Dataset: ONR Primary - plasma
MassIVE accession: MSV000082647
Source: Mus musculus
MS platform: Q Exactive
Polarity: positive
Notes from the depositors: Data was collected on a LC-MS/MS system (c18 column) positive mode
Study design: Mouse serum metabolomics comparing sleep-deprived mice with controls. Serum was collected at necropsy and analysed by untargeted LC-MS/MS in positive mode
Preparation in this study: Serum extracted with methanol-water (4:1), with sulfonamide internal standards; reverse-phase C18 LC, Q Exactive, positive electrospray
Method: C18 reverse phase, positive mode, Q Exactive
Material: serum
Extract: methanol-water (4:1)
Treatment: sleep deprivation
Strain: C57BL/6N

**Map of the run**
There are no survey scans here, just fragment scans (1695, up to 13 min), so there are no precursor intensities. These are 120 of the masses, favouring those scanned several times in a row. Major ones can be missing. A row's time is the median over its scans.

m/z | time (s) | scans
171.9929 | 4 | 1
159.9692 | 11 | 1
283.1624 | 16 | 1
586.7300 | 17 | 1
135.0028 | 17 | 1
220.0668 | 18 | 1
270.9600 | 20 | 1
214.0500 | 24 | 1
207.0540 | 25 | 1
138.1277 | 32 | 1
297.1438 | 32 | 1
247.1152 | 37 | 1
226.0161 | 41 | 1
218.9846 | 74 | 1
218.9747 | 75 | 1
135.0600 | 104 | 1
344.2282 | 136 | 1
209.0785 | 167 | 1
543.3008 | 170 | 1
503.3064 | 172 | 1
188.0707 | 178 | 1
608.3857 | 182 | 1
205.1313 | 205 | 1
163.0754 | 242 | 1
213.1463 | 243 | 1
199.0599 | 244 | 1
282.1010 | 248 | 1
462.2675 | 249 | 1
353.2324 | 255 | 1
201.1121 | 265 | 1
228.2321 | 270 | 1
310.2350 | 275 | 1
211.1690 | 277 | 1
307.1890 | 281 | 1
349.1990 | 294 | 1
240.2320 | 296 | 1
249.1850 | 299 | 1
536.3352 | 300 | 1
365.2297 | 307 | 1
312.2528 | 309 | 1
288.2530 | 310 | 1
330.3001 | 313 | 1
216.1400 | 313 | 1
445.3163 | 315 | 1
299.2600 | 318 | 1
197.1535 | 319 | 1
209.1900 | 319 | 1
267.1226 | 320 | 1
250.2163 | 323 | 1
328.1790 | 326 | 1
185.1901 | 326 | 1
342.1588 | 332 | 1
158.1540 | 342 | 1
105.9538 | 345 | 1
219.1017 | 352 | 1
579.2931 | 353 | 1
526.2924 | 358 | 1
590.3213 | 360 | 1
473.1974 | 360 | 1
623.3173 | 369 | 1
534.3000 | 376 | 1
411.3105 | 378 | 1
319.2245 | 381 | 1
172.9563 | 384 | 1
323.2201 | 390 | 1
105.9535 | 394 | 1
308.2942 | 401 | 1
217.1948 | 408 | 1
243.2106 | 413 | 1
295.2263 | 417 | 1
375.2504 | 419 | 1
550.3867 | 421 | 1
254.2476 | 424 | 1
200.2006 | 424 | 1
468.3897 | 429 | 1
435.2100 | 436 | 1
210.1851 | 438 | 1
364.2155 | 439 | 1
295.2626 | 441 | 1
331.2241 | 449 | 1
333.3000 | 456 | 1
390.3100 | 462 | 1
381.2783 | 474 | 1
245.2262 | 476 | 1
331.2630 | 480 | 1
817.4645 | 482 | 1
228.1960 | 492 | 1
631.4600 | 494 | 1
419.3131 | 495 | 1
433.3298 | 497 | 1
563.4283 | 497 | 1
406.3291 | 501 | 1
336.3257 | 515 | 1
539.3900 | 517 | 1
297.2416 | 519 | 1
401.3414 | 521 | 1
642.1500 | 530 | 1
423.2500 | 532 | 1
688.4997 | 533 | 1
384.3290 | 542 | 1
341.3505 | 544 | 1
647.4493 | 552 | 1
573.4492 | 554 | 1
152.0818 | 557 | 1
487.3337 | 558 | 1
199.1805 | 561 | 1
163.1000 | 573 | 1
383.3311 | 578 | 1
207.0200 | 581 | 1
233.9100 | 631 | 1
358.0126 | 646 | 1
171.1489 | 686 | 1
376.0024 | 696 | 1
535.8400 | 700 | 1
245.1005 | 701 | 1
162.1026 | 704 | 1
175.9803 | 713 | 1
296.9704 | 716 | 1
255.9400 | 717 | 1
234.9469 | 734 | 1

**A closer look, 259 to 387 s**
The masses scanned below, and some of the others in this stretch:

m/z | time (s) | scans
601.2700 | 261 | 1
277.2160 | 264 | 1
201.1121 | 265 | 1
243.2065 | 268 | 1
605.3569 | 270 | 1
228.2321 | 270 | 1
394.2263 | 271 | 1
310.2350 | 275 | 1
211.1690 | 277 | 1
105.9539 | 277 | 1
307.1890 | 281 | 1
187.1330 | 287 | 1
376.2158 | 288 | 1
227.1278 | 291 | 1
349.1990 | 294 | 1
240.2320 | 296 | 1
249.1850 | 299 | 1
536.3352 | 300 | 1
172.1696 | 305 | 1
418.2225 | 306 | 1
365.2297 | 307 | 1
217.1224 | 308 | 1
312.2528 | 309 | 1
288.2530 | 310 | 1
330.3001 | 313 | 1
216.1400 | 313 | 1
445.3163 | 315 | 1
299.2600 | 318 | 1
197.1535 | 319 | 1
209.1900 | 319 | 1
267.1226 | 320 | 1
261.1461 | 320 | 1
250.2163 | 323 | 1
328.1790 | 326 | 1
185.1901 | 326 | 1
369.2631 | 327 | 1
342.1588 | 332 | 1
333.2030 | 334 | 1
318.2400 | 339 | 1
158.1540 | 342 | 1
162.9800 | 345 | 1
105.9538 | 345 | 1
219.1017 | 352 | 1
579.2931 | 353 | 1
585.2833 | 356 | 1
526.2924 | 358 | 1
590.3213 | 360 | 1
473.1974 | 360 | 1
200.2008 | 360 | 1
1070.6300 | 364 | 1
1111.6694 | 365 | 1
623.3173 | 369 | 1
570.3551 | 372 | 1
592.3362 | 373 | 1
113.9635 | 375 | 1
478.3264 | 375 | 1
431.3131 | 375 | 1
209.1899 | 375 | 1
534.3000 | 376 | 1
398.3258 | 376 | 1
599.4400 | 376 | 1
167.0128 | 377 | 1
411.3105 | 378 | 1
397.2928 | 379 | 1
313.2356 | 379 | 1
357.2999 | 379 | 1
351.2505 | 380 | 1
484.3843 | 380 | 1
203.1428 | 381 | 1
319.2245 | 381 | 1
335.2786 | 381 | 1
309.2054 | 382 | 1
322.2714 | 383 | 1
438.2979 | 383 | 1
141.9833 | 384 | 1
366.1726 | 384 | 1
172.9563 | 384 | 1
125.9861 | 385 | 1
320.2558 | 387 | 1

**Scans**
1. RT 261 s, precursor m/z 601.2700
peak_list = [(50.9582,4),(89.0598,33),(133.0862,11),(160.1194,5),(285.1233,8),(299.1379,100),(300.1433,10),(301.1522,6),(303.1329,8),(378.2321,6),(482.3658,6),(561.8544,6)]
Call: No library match. Formula: undetermined. Small ions: 133.0862 C6H13O3+, 89.0598 C4H9O2+. Possible markers: 89.0598 (polyethylene glycol unit).

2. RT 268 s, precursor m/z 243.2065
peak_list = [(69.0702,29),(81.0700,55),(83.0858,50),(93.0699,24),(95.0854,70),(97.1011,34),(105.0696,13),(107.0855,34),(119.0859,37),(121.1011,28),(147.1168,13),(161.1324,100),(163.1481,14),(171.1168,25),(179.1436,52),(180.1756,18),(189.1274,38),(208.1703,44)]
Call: Tentative composition C13H27N2O2+. Another ion of the same compound would help confirm this. Estimated probability 0.78.
Peaks:
- m/z 69.0702 C5H9+ (C8H18N2O2 lost)
- m/z 81.0700 C6H9+ (C7H18N2O2 lost)
- m/z 83.0858 C6H11+ (C7H16N2O2 lost)
- m/z 93.0699 C7H9+
- m/z 95.0854 C7H11+ (C6H16N2O2 lost)
- m/z 97.1011 C7H13+ (C6H14N2O2 lost)
- m/z 105.0696 C8H9+
- m/z 107.0855 C8H11+
- m/z 119.0859 C9H11+
- m/z 121.1011 C9H13+
- m/z 147.1168 C11H15+
- m/z 161.1324 C12H17+
- m/z 163.1481 C12H19+
- m/z 179.1436 C12H19O+
- m/z 180.1756 C12H22N+ (CH5NO2 lost)
- m/z 208.1703 C13H22NO+ (H2O + NH3 lost)

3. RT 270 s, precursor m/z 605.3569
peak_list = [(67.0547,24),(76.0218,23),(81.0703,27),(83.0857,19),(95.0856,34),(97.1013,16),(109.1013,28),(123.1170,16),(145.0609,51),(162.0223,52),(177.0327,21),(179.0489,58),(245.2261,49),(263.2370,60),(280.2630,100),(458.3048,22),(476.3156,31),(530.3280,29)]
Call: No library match. Formula: undetermined. Precursor loses C5H7NO3 to 476.3156. Small ions: 145.0609 C5H9N2O3+, 123.1170 C9H15+, 109.1013 C8H13+, 97.1013 C7H13+, 95.0856 C7H11+, 83.0857 C6H11+, 81.0703 C6H9+, 67.0547 C5H7+.

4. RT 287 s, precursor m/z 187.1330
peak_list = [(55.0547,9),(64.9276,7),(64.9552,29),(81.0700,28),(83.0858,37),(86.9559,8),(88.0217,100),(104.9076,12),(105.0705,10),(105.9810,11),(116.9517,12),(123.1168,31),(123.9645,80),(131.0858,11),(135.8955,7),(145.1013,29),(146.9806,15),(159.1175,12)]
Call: Tentative composition C10H19O3+. The call may need more than this one scan. Much of the strong signal is not assigned to this ion.

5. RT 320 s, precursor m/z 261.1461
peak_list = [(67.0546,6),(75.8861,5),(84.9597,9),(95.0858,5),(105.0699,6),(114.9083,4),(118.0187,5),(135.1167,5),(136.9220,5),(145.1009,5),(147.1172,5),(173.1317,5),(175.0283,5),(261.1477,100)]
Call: Composition C14H22NaO3+; not identified further. Another ion of the same compound would help confirm this. Estimated probability 0.95.
Peaks:
- m/z 67.0546 C5H7+ (C9H15NaO3 lost)
- m/z 95.0858 C7H11+ (C7H11NaO3 lost)
- m/z 105.0699 C8H9+ (C6H13NaO3 lost)
- m/z 135.1167 C10H15+ (C4H7NaO3 lost)
- m/z 145.1009 C11H13+
- m/z 147.1172 C11H15+ (C3H7NaO3 lost)
- m/z 173.1317 C13H17+
- m/z 261.1477 C14H22NaO3+ precursor

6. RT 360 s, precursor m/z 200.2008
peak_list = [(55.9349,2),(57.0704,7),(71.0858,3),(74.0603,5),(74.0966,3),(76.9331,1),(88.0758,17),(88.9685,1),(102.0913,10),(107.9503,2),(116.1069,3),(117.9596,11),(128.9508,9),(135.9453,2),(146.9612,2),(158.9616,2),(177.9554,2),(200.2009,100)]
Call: [M+H]+ of C12H25NO; a weak lead is Dodecanamide, CCCCCCCCCCCC(N)=O or something close to it. Estimated probability 0.70.
Peaks:
- m/z 57.0704 C4H9+ (C8H17NO lost)
- m/z 71.0858 C5H11+ (C7H15NO lost)
- m/z 74.0603 C3H8NO+ (C9H18 lost)
- m/z 74.0966 C4H12N+ (C8H14O lost)
- m/z 88.0758 C4H10NO+ (C8H16 lost)
- m/z 102.0913 C5H12NO+ (C7H14 lost)
- m/z 116.1069 C6H14NO+ (C6H12 lost)
- m/z 200.2009 C12H26NO+ precursor

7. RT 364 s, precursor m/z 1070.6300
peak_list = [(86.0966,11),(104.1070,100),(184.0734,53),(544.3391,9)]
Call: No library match. Formula: undetermined. Small ions: 104.1070 C5H14NO+, 86.0966 C5H12N+. Possible markers: 104.1070 (choline).

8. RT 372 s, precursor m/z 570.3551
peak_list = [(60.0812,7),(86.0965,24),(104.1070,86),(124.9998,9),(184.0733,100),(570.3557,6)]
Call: Fragments are those of a lysophosphatidylcholine. Mass fits LPC 22:5, C30H52NO7P, as [M+H]+.
Peaks:
- m/z 60.0812 C3H10N+
- m/z 86.0965 C5H12N+
- m/z 104.1070 C5H14NO+
- m/z 124.9998 C2H6O4P+
- m/z 184.0733 C5H15NO4P+
- m/z 570.3557 C30H53NO7P+ precursor

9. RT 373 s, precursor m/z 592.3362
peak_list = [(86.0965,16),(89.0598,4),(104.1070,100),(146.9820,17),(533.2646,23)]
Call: Comes out with scan 8, and together they fit one molecule, C30H52NO7P, as [M+H]+ there and [M+Na]+ here. Probably LPC 22:5, C30H52NO7P, as [M+Na]+. Estimated probability 0.89.
Peaks:
- m/z 86.0965 C5H12N+
- m/z 104.1070 C5H14NO+
- m/z 146.9820 C2H5NaO4P+
- m/z 533.2646 C27H43NaO7P+ (C3H9N lost)

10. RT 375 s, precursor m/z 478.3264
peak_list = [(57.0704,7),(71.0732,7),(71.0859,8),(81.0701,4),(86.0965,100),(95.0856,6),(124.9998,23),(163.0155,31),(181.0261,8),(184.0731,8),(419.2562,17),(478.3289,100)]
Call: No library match. Formula: undetermined. Small ions: 95.0856 C7H11+, 86.0965 C5H12N+, 71.0859 C5H11+, 57.0704 C4H9+.

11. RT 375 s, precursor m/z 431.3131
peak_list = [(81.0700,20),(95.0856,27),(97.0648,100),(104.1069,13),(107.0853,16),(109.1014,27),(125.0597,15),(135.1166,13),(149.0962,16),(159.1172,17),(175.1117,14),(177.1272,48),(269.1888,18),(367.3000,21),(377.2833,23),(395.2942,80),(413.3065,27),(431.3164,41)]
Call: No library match. Formula: undetermined. Small ions: 159.1172 C12H15+, 149.0962 C10H13O+, 135.1166 C10H15+, 125.0597 C7H9O2+, 109.1014 C8H13+, 107.0853 C8H11+, 104.1069 C5H14NO+, 97.0648 C6H9O+, 95.0856 C7H11+, 81.0700 C6H9+.

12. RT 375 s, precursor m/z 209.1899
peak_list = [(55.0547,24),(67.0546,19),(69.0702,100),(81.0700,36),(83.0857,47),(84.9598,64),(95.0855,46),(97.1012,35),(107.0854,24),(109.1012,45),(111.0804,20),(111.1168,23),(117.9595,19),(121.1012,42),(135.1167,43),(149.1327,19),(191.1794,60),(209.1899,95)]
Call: C14H25O+; most likely C14H26O2 as [M+H-H2O]+. No structure assigned. Estimated probability 0.87.
Peaks:
- m/z 55.0547 C4H7+ (C10H18O lost)
- m/z 67.0546 C5H7+ (C9H18O lost)
- m/z 69.0702 C5H9+ (C9H16O lost)
- m/z 81.0700 C6H9+ (C8H16O lost)
- m/z 83.0857 C6H11+ (C8H14O lost)
- m/z 95.0855 C7H11+ (C7H14O lost)
- m/z 97.1012 C7H13+ (C7H12O lost)
- m/z 107.0854 C8H11+ (C6H14O lost)
- m/z 109.1012 C8H13+ (C6H12O lost)
- m/z 111.0804 C7H11O+ (C7H14 lost)
- m/z 111.1168 C8H15+ (C6H10O lost)
- m/z 121.1012 C9H13+ (C5H12O lost)
- m/z 135.1167 C10H15+ (C4H10O lost)
- m/z 149.1327 C11H17+ (C3H8O lost)
- m/z 191.1794 C14H23+ (H2O lost)
- m/z 209.1899 C14H25O+ precursor

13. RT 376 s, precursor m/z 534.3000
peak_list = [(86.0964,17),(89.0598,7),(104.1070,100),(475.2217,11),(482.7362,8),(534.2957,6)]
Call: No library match. Formula: undetermined. Small ions: 104.1070 C5H14NO+, 89.0598 C4H9O2+, 86.0964 C5H12N+. Possible markers: 104.1070 (choline).

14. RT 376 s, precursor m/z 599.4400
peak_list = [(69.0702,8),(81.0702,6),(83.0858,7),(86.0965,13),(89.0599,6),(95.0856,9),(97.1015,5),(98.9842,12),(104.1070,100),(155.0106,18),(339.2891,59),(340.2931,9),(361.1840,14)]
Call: A weak lead: LPC 21:0;O, C29H60NO8P, [M+NH4]+. Estimated probability 0.56.
Peaks:
- m/z 69.0702 C5H9+
- m/z 81.0702 C6H9+
- m/z 83.0858 C6H11+
- m/z 86.0965 C5H12N+
- m/z 95.0856 C7H11+
- m/z 97.1015 C7H13+
- m/z 98.9842 H4O4P+
- m/z 104.1070 C5H14NO+
- m/z 155.0106 C3H8O5P+

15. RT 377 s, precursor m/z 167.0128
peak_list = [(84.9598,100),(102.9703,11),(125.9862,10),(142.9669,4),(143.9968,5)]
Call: Likely inorganic or metal-containing ion. Estimated probability 0.80.

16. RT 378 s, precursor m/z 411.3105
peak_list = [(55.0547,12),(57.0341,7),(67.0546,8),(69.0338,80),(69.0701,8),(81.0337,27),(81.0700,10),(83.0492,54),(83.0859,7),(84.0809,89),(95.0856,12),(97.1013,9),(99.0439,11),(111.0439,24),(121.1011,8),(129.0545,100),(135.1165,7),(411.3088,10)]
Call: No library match. Formula: undetermined. Small ions: 135.1165 C10H15+, 129.0545 C6H9O3+, 121.1011 C9H13+, 111.0439 C6H7O2+, 99.0439 C5H7O2+, 97.1013 C7H13+, 95.0856 C7H11+, 84.0809 C5H10N+, 83.0859 C6H11+, 83.0492 C5H7O+, 81.0700 C6H9+, 81.0337 C5H5O+, 69.0701 C5H9+, 69.0338 C4H5O+, 67.0546 C5H7+, 57.0341 C3H5O+, 55.0547 C4H7+. Possible markers: 84.0809 (lysine or pipecolate immonium).

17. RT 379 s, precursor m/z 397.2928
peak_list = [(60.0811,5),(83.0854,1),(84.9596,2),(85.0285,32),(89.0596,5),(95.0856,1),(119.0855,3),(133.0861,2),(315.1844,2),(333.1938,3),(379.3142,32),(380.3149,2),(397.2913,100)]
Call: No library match. Formula: undetermined. Small ions: 133.0861 C6H13O3+, 119.0855 C9H11+, 89.0596 C4H9O2+, 85.0285 C4H5O2+, 60.0811 C3H10N+. Possible markers: 89.0596 (polyethylene glycol unit), 85.0285 (the acylcarnitine marker).

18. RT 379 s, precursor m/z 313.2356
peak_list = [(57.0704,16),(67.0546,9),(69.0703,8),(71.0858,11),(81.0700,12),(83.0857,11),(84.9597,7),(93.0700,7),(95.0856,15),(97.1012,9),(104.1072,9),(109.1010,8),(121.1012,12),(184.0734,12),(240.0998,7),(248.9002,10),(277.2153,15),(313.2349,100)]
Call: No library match. Formula: undetermined. Precursor loses 2 H2O to 277.2153. Small ions: 121.1012 C9H13+, 109.1010 C8H13+, 104.1072 C5H14NO+, 97.1012 C7H13+, 95.0856 C7H11+, 93.0700 C7H9+, 83.0857 C6H11+, 81.0700 C6H9+, 71.0858 C5H11+, 69.0703 C5H9+, 67.0546 C5H7+, 57.0704 C4H9+. Possible markers: 104.1072 (choline).

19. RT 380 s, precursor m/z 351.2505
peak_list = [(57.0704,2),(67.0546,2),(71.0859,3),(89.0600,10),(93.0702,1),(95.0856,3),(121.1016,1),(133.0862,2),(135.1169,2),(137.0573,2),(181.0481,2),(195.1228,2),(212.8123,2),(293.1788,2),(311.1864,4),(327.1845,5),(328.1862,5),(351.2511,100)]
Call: C19H36NaO4+; most likely C19H36O4 as [M+Na]+. No structure assigned. This scan alone may not settle the call. Estimated probability 0.87.
Peaks:
- m/z 57.0704 C4H9+
- m/z 67.0546 C5H7+
- m/z 71.0859 C5H11+
- m/z 93.0702 C7H9+
- m/z 95.0856 C7H11+
- m/z 121.1016 C9H13+
- m/z 135.1169 C10H15+
- m/z 137.0573 C6H10NaO2+
- m/z 181.0481 C7H10NaO4+ (C12H26 lost)
- m/z 351.2511 C19H36NaO4+ precursor

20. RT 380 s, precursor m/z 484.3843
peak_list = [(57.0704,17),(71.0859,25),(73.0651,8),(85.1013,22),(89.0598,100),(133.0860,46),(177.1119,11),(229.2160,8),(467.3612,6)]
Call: [M+NH4]+ of C24H50O8; a weak lead is CCCCCCCCCCOCCOCCOCCOCCOCCOCCOCCO or something close to it. Estimated probability 0.67.
Peaks:
- m/z 57.0704 C4H9+
- m/z 71.0859 C5H11+
- m/z 73.0651 C4H9O+
- m/z 85.1013 C6H13+
- m/z 89.0598 C4H9O2+
- m/z 133.0860 C6H13O3+
- m/z 177.1119 C8H17O4+
- m/z 229.2160 C14H29O2+

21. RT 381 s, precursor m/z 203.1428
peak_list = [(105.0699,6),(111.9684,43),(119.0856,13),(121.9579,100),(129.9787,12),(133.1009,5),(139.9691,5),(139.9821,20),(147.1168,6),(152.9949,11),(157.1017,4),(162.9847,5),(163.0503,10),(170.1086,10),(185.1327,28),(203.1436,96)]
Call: Tentative composition C14H19O+. The call may need more than this one scan. Much of the strong signal is not assigned to this ion.

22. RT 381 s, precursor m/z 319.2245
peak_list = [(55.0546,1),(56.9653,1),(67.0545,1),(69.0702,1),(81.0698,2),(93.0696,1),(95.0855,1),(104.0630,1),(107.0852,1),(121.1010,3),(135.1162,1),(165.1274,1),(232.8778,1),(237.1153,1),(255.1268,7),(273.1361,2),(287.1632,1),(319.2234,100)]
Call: Composition C18H32NaO3+; not identified further. Another ion of the same compound would help confirm this.

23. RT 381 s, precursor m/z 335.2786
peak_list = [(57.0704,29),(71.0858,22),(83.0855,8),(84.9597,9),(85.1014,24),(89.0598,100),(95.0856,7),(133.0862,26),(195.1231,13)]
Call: [M+H]+ of C18H38O5; a weak lead is 2-[2-[2-(2-decoxyethoxy)ethoxy]ethoxy]ethanol, CCCCCCCCCCOCCOCCOCCOCCO or something close to it. Estimated probability 0.68.
Peaks:
- m/z 57.0704 C4H9+
- m/z 71.0858 C5H11+
- m/z 83.0855 C6H11+
- m/z 85.1014 C6H13+
- m/z 95.0856 C7H11+
- m/z 195.1231 C8H19O5+ (C10H20 lost)

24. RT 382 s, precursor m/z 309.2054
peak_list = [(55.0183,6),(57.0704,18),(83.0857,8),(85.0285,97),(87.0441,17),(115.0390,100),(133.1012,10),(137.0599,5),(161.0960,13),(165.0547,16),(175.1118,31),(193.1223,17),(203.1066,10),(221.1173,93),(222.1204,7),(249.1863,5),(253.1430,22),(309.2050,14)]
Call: C18H29O4+; most likely C18H28O4 as [M+H]+. No structure assigned. Estimated probability 0.83.
Peaks:
- m/z 55.0183 C3H3O+
- m/z 57.0704 C4H9+
- m/z 83.0857 C6H11+
- m/z 85.0285 C4H5O2+
- m/z 87.0441 C4H7O2+
- m/z 115.0390 C5H7O3+ (C13H22O lost)
- m/z 133.1012 C10H13+ (C8H16O4 lost)
- m/z 137.0599 C8H9O2+ (C10H20O2 lost)
- m/z 161.0960 C11H13O+ (C7H16O3 lost)
- m/z 165.0547 C9H9O3+ (C9H20O lost)
- m/z 175.1118 C12H15O+ (C6H14O3 lost)
- m/z 193.1223 C12H17O2+ (C6H12O2 lost)
- m/z 221.1173 C13H17O3+ (C5H12O lost)
- m/z 253.1430 C14H21O4+ (C4H8 lost)
- m/z 309.2050 C18H29O4+ precursor

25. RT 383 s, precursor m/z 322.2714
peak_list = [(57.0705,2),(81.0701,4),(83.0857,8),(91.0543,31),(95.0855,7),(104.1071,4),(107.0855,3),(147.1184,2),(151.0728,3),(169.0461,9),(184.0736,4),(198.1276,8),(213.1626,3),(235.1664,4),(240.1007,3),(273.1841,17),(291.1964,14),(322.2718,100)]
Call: C18H37NNaO2+; most likely C18H37NO2 as [M+Na]+. No structure assigned. Another ion of the same compound would help confirm this. Estimated probability 0.88.
Peaks:
- m/z 57.0705 C4H9+
- m/z 81.0701 C6H9+
- m/z 83.0857 C6H11+
- m/z 91.0543 C7H7+
- m/z 95.0855 C7H11+
- m/z 104.1071 C5H14NO+
- m/z 107.0855 C8H11+
- m/z 151.0728 C7H12NaO2+ (C11H25N lost)
- m/z 235.1664 C13H24NaO2+ (C5H13N lost)
- m/z 322.2718 C18H37NNaO2+ precursor

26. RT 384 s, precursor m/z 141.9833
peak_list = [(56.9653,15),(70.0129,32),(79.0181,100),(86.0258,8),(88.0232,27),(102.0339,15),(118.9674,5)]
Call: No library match. Formula: undetermined. Small ions: 79.0181 C5H3O+.

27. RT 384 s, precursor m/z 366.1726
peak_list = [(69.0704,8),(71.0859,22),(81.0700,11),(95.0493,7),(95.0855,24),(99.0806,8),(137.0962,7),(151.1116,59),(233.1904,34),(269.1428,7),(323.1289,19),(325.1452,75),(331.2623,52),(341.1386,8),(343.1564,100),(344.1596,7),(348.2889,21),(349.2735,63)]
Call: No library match. Formula: undetermined. Small ions: 151.1116 C10H15O+, 137.0962 C9H13O+, 99.0806 C6H11O+, 95.0855 C7H11+, 95.0493 C6H7O+, 81.0700 C6H9+, 71.0859 C5H11+, 69.0704 C5H9+.

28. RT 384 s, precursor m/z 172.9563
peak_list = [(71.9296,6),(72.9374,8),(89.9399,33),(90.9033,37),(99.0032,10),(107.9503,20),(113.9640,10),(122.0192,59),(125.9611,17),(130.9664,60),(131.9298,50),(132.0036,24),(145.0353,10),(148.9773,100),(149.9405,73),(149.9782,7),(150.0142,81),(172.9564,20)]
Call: Likely inorganic or metal-containing ion. Estimated probability 0.80.

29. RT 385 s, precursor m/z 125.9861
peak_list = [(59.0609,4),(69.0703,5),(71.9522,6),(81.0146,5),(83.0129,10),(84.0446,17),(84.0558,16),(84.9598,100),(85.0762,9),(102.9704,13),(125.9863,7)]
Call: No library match. Formula: undetermined.

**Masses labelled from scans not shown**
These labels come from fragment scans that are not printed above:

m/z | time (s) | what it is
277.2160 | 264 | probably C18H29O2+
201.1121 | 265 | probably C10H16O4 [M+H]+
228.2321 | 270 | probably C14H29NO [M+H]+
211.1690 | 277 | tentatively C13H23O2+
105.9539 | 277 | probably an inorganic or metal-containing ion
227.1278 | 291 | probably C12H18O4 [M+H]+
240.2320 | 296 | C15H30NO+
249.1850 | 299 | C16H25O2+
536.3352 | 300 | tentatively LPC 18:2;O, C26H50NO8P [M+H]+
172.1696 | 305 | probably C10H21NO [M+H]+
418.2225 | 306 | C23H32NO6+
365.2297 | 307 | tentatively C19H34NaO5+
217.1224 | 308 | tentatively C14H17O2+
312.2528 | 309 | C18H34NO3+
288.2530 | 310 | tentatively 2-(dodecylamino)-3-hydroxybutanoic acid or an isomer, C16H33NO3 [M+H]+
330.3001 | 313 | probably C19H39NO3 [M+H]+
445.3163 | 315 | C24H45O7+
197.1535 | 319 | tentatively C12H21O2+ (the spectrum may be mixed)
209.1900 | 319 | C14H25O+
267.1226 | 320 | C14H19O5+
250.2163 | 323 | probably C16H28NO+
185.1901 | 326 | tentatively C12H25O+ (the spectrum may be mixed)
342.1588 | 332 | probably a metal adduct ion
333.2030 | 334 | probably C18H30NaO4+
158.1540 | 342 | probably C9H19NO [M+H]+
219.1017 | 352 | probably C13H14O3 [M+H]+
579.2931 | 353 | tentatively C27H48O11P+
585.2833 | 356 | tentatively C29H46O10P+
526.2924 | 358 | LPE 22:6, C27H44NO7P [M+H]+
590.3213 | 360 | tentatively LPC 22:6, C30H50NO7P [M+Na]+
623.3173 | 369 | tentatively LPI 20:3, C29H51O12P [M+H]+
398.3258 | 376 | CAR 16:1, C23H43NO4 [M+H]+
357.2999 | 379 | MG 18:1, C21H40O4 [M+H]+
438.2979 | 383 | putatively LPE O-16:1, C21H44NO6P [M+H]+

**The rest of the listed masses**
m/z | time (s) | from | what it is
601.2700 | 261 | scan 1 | not assigned
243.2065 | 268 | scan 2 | tentatively C13H27N2O2+
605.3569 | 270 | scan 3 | not assigned
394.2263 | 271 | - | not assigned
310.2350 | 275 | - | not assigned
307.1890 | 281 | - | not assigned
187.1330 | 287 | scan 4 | tentatively C10H19O3+ (the spectrum may be mixed)
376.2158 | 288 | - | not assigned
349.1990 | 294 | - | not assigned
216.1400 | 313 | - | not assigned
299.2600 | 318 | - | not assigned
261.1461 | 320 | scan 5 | probably C14H22NaO3+
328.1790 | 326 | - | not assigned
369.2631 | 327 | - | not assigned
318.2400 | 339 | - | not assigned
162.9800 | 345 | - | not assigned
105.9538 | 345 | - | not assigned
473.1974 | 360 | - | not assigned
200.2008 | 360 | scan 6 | tentatively Dodecanamide or an isomer, C12H25NO [M+H]+, usually a lab contaminant
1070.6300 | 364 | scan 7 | not assigned
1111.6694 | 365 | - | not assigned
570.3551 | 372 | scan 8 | LPC 22:5, C30H52NO7P [M+H]+
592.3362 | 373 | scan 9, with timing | probably [M+Na]+ of the molecule that gives 570.3551 (LPC 22:5)
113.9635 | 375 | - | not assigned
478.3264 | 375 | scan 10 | not assigned
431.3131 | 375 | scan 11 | not assigned
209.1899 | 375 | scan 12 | probably C14H26O2 [M+H-H2O]+
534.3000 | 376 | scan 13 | not assigned
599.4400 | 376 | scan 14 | tentatively LPC 21:0;O, C29H60NO8P [M+NH4]+
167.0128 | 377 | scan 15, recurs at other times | probably an inorganic or metal-containing ion (perhaps background, or a peak's tail)
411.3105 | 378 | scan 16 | not assigned
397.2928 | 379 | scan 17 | not assigned
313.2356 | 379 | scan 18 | not assigned
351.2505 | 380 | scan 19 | probably C19H36O4 [M+Na]+
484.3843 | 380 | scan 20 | tentatively CCCCCCCCCCOCCOCCOCCOCCOCCOCCOCCO or an isomer, C24H50O8 [M+NH4]+, usually a lab contaminant
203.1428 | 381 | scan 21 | tentatively C14H19O+ (the spectrum may be mixed)
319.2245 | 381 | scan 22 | probably C18H32NaO3+
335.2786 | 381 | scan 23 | tentatively 2-[2-[2-(2-decoxyethoxy)ethoxy]ethoxy]ethanol or an isomer, C18H38O5 [M+H]+, usually a lab contaminant
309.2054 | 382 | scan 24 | probably C18H28O4 [M+H]+
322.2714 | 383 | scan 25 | probably C18H37NO2 [M+Na]+
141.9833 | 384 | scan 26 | not assigned
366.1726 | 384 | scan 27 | not assigned
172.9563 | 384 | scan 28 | probably an inorganic or metal-containing ion
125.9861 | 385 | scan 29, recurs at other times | not assigned (perhaps background, or a peak's tail)
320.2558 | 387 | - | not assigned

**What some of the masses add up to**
- At 372 s, 2 masses probably come from one molecule, LPC 22:5 (C30H52NO7P): 570.3551 [M+H]+ and 592.3362 [M+Na]+.